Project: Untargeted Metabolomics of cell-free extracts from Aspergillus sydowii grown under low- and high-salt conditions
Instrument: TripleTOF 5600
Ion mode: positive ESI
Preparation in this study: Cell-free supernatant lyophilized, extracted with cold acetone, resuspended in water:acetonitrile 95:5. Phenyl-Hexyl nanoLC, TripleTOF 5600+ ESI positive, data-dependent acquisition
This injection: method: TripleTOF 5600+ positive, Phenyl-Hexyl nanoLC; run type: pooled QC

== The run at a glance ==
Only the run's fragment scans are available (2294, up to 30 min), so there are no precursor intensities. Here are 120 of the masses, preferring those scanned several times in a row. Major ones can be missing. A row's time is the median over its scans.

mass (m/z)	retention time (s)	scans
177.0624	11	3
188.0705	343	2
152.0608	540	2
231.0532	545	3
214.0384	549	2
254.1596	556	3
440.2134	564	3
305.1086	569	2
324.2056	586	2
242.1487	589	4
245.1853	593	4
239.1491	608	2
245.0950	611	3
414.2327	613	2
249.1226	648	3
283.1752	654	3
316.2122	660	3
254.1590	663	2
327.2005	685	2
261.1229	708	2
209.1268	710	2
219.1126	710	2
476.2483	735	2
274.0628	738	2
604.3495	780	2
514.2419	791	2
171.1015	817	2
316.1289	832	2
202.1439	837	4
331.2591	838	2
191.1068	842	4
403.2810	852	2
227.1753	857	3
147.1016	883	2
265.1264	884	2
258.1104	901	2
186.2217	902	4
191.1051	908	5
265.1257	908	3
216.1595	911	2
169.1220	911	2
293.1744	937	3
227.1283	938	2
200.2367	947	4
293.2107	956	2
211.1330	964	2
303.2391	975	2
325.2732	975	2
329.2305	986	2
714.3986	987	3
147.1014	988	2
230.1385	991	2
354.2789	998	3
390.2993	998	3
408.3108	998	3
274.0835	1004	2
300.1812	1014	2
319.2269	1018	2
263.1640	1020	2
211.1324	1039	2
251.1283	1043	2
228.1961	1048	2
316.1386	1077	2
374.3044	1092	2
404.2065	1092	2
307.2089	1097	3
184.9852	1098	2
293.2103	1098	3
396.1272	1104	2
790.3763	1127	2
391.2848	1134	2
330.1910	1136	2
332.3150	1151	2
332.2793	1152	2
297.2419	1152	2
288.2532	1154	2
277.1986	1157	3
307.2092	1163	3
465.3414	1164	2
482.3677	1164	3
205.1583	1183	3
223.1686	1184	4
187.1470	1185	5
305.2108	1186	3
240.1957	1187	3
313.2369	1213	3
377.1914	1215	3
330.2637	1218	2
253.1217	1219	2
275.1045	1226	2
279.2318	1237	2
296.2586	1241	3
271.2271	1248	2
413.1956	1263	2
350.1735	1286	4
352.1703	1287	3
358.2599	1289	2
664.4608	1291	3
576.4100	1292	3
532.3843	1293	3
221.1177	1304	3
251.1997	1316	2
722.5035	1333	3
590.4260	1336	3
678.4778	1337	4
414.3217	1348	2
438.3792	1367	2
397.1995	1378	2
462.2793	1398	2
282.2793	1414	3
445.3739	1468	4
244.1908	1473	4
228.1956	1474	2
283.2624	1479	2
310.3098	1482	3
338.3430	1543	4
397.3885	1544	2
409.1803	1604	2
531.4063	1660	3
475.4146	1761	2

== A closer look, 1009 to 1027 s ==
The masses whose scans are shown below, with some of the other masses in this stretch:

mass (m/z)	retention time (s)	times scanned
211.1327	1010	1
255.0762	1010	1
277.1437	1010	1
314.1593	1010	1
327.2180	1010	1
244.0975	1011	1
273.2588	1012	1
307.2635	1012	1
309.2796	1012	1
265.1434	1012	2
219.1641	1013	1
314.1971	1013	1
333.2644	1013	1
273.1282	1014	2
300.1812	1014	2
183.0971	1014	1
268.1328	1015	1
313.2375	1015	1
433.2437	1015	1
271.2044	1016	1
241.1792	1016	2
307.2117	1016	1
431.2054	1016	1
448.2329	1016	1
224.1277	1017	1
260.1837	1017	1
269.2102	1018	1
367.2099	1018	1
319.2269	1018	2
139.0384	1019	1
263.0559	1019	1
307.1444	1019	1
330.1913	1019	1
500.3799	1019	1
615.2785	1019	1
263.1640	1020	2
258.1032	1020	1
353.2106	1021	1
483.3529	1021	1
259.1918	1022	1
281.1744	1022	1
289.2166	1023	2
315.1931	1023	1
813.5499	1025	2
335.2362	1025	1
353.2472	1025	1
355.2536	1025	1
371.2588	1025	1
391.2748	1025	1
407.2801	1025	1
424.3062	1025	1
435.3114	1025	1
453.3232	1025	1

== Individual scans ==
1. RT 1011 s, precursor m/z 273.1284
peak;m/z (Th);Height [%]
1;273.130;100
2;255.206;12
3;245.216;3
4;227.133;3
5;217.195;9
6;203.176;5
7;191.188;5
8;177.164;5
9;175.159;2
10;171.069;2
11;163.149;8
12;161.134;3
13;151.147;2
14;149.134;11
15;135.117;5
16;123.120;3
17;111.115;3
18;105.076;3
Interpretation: By mass alone: 135.117 C10H15+. Formula: undetermined. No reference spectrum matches.

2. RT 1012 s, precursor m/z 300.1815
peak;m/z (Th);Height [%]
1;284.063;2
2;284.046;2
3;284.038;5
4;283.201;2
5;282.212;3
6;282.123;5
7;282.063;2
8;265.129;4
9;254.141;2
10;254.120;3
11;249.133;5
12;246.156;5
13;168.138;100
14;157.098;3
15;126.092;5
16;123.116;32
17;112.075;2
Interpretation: Ion formula probably C15H26NO5+. A better scan would help confirm this. Confidence 0.73.
Peak formulas, by exact mass:
123.116 C9H15+
126.092 C7H12NO+
168.138 C10H18NO+

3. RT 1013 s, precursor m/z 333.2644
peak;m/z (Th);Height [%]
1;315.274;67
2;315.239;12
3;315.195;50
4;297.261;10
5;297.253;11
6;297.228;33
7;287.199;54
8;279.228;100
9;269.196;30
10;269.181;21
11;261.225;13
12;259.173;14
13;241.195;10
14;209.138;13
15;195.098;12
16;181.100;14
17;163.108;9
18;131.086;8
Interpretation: Ion formula probably C18H37O5+. A better scan would help confirm this.

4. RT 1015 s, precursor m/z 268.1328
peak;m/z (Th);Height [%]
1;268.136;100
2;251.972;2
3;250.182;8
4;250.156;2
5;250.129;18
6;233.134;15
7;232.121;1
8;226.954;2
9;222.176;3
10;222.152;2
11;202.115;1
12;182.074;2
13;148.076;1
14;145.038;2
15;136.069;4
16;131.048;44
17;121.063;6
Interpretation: Ion formula probably C17H18NO2+.

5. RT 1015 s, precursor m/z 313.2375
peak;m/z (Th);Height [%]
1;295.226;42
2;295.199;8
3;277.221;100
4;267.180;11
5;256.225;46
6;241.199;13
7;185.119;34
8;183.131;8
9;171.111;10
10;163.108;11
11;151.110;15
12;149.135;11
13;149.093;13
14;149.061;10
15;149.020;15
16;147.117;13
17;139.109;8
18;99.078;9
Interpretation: Likely formula C18H32O4 ([M+H]+, ion C18H33O4+). Much of the strong signal is not assigned to this ion.

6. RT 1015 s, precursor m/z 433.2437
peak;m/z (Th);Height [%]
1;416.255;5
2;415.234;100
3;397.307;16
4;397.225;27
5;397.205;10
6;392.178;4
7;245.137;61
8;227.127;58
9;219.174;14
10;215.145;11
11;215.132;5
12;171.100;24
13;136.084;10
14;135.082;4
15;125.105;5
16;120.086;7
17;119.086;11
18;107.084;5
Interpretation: Ion formula probably C21H37O9+.
Peak formulas, by exact mass:
119.086 C9H11+
215.145 C15H19O+
219.174 C15H23O+
227.127 C12H19O4+
397.225 C21H33O7+ (loss of 2 H2O)
415.234 C21H35O8+ (loss of H2O)

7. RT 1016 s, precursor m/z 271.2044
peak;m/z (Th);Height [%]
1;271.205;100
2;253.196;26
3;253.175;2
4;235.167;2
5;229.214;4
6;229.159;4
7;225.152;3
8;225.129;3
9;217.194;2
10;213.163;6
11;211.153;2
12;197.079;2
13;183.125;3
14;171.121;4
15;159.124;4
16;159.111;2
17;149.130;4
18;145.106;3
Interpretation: Ion formula C19H27O+; adduct and structure open. Confidence 0.93.
Peak formulas, by exact mass:
213.163 C16H21+ (loss of C3H6O)
217.194 C16H25+ (loss of C3H2O)
229.159 C16H21O+ (loss of C3H6)
253.196 C19H25+ (loss of H2O)
271.205 C19H27O+ precursor
Candidates, with the chance of each:
14% CC1=CC2=CCC3C(CCC4(C)C(=O)CCC34)C2CC1 as [M+H]+
6% Dehydroepiandrosterone, CC12CCC3C(CC=C4CC(O)CCC43C)C1CCC2=O as [M+H-H2O]+
6% androstanedione, CC12CCC3C(CCC4CC(=O)CCC43C)C1CCC2=O as [M+H-H2O]+
74% other

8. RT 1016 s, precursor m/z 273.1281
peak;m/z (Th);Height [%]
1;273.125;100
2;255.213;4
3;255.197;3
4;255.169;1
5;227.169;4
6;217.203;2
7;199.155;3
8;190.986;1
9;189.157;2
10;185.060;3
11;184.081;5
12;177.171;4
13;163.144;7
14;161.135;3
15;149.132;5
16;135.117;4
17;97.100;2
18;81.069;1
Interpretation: By mass alone: 135.117 C10H15+, 97.100 C7H13+. Formula: undetermined. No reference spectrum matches.

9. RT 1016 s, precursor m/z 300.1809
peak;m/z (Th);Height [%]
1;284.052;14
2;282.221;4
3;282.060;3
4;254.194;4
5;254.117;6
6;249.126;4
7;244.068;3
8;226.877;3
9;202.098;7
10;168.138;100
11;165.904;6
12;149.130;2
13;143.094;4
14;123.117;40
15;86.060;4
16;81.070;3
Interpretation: Ion formula probably C15H26NO5+. A better scan would help confirm this. Confidence 0.74.
Peak formulas, by exact mass:
86.060 C4H8NO+
123.117 C9H15+
168.138 C10H18NO+

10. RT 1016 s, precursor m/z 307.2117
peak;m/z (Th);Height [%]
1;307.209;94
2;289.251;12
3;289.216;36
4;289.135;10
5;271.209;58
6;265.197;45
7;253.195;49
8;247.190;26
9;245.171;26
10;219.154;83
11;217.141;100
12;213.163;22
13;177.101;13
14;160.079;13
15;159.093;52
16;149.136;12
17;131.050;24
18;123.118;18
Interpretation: Precursor loses C2H4O2 to 247.190. By mass alone: 123.118 C9H15+. Formula: undetermined. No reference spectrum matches.

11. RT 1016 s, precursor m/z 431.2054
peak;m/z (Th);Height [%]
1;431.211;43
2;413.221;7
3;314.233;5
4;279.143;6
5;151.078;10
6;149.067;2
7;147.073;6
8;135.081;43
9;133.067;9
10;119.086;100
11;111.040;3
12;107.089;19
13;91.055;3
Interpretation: Ion formula C24H31O7+; adduct and structure open. A better scan would help confirm this. Confidence 0.96.
Peak formulas, by exact mass:
119.086 C9H11+
135.081 C9H11O+
279.143 C12H23O7+
431.211 C24H31O7+ precursor

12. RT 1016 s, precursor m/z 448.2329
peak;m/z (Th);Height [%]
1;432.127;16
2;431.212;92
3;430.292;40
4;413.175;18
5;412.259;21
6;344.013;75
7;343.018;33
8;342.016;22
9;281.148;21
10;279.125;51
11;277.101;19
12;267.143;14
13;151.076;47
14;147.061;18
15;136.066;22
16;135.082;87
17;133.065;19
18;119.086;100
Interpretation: Ion formula probably C24H34NO7+.

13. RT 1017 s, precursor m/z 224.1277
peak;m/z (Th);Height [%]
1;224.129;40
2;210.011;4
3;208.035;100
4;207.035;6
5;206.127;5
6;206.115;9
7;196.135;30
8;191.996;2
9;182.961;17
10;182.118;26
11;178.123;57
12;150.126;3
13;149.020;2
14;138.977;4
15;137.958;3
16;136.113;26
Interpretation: Ion formula probably C12H18NO3+. A better scan would help confirm this.

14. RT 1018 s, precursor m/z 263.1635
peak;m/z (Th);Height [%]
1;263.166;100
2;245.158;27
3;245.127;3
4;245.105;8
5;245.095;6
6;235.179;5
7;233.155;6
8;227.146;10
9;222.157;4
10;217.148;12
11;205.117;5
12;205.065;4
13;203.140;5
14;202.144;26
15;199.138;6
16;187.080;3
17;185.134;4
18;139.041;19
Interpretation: Ion formula probably C16H23O3+.

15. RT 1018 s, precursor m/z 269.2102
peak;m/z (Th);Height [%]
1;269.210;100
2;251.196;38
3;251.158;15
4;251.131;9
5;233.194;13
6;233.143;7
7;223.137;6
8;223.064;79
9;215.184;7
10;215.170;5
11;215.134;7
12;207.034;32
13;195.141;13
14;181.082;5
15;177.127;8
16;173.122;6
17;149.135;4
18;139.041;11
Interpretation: Ion formula probably C16H29O3+. A better scan would help confirm this.

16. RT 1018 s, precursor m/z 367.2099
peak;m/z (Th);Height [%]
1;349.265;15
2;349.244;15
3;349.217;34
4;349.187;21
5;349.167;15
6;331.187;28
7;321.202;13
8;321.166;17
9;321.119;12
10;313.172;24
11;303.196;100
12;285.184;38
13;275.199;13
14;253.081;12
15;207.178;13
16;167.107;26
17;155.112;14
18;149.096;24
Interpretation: Likely formula C20H30O6 ([M+H]+, ion C20H31O6+).

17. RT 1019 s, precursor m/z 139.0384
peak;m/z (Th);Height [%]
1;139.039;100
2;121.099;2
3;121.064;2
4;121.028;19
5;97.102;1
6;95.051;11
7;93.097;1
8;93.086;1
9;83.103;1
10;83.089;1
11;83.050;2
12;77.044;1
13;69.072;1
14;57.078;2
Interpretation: Likely formula C7H6O3 ([M+H]+, ion C7H7O3+). A better scan would help confirm this. Confidence 0.80.
Peak formulas, by exact mass:
83.050 C5H7O+ (loss of C2O2)
121.028 C7H5O2+ (loss of H2O)
139.039 C7H7O3+ precursor

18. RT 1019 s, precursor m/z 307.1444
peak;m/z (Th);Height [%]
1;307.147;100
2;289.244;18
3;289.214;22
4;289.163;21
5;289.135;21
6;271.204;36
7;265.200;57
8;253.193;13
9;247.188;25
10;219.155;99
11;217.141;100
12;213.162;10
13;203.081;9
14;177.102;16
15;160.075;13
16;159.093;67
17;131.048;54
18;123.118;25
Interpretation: Ion formula probably C19H19N2O2+.

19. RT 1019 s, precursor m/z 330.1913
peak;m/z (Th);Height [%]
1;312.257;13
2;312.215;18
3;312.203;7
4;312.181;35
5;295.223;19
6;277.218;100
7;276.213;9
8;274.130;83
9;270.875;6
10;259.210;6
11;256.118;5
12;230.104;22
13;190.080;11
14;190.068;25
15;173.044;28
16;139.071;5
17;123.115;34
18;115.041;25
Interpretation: Precursor loses H2O to 312.181, C4H8 to 274.130. Formula: undetermined. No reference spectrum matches.

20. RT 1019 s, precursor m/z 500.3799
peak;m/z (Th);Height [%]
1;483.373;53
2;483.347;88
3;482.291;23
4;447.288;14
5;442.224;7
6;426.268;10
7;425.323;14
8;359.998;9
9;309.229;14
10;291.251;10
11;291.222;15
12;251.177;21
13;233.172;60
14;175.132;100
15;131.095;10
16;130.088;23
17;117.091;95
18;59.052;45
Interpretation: Ion formula C24H54NO9+; adduct and structure open. This ion alone may not settle the call.

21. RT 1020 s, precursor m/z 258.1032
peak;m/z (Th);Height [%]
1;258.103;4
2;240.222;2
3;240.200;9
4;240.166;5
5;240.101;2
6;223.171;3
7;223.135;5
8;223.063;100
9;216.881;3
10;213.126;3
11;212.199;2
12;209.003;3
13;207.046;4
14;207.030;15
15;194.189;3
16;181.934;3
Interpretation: Reads as siloxane background ion. Confidence 0.95.

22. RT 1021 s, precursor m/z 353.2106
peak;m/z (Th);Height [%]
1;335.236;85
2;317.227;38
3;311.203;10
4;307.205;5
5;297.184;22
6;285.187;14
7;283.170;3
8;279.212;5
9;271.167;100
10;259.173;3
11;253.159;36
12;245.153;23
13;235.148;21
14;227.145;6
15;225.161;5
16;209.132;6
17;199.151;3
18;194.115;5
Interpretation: Ion formula probably C23H29O3+.

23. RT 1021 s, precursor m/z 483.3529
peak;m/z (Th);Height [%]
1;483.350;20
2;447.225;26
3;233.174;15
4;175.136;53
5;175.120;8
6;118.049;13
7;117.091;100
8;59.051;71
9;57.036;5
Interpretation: Ion formula C24H51O9+; adduct and structure open. A better scan would help confirm this.

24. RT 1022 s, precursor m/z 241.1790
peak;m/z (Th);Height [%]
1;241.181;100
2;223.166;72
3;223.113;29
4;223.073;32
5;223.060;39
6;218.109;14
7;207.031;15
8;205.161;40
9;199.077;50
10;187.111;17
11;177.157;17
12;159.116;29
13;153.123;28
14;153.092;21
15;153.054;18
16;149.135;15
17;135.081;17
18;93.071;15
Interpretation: Ion formula probably C14H25O3+.

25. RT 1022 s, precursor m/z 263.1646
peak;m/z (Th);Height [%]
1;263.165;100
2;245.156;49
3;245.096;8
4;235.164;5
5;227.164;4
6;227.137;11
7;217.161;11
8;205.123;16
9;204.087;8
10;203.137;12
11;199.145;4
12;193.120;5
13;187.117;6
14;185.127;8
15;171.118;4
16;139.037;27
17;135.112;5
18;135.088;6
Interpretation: Likely formula C16H22O3 ([M+H]+, ion C16H23O3+).

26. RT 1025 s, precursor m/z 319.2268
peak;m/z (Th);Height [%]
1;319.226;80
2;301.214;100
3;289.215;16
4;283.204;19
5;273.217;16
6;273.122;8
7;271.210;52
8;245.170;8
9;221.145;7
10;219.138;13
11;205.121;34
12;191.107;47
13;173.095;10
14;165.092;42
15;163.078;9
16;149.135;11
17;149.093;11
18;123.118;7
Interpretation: Likely formula C20H30O3 ([M+H]+, ion C20H31O3+). Confidence 0.81.
Peak formulas, by exact mass:
165.092 C10H13O2+
173.095 C12H13O+
191.107 C12H15O2+
205.121 C13H17O2+
219.138 C14H19O2+
283.204 C20H27O+ (loss of 2 H2O)
289.215 C19H29O2+ (loss of CH2O)
301.214 C20H29O2+ (loss of H2O)
319.226 C20H31O3+ precursor

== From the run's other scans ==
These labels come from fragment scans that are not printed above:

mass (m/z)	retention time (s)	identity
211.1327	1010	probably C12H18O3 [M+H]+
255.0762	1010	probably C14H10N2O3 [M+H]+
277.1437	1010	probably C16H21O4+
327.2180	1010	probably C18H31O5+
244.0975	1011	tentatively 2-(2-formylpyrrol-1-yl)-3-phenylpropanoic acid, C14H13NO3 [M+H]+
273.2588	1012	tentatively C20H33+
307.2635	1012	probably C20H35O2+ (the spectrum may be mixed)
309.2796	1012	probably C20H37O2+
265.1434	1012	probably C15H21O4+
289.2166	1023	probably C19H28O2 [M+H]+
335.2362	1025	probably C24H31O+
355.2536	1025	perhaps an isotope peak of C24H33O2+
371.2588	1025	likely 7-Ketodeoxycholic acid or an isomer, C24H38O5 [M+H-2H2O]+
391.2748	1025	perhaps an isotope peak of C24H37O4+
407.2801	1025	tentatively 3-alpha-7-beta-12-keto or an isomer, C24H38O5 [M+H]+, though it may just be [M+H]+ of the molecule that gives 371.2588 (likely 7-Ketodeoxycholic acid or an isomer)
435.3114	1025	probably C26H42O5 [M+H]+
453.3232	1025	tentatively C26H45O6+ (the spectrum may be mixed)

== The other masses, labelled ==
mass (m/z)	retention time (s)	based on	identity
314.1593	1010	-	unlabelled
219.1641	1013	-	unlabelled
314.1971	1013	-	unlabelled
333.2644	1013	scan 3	tentatively C18H37O5+
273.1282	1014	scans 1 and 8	unlabelled
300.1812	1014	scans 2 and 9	tentatively C15H26NO5+
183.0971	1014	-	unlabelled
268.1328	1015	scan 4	tentatively C17H18NO2+
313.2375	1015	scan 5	probably C18H32O4 [M+H]+ (the spectrum may be mixed)
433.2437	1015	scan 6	tentatively C21H37O9+
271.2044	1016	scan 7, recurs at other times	C19H27O+ (perhaps background, or a peak's tail)
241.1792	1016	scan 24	tentatively C14H25O3+
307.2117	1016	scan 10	unlabelled
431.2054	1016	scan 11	probably C24H31O7+
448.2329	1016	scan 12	tentatively C24H34NO7+
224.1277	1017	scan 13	tentatively C12H18NO3+
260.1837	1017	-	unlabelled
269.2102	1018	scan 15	tentatively C16H29O3+
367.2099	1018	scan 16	probably C20H30O6 [M+H]+
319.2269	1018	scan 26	probably C20H30O3 [M+H]+
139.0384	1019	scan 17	probably C7H6O3 [M+H]+
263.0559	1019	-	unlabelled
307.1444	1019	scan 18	tentatively C19H19N2O2+
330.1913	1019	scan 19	unlabelled
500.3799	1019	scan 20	probably C24H54NO9+
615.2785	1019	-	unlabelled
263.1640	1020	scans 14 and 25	probably C16H22O3 [M+H]+
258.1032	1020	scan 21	probably a siloxane background ion
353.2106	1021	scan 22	tentatively C23H29O3+
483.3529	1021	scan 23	probably C24H51O9+
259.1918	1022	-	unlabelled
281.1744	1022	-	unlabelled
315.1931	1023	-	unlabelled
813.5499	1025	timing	probably [2M+H]+ of the molecule that gives 371.2588 (likely 7-Ketodeoxycholic acid or an isomer)
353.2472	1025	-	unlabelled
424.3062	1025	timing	probably [M+NH4]+ of the molecule that gives 371.2588 (likely 7-Ketodeoxycholic acid or an isomer)

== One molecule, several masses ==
- At 1025 s, 3 masses probably come from one molecule, likely 7-Ketodeoxycholic acid or an isomer (C24H38O5): 371.2588 [M+H-2H2O]+, 424.3062 [M+NH4]+ and 813.5499 [2M+H]+.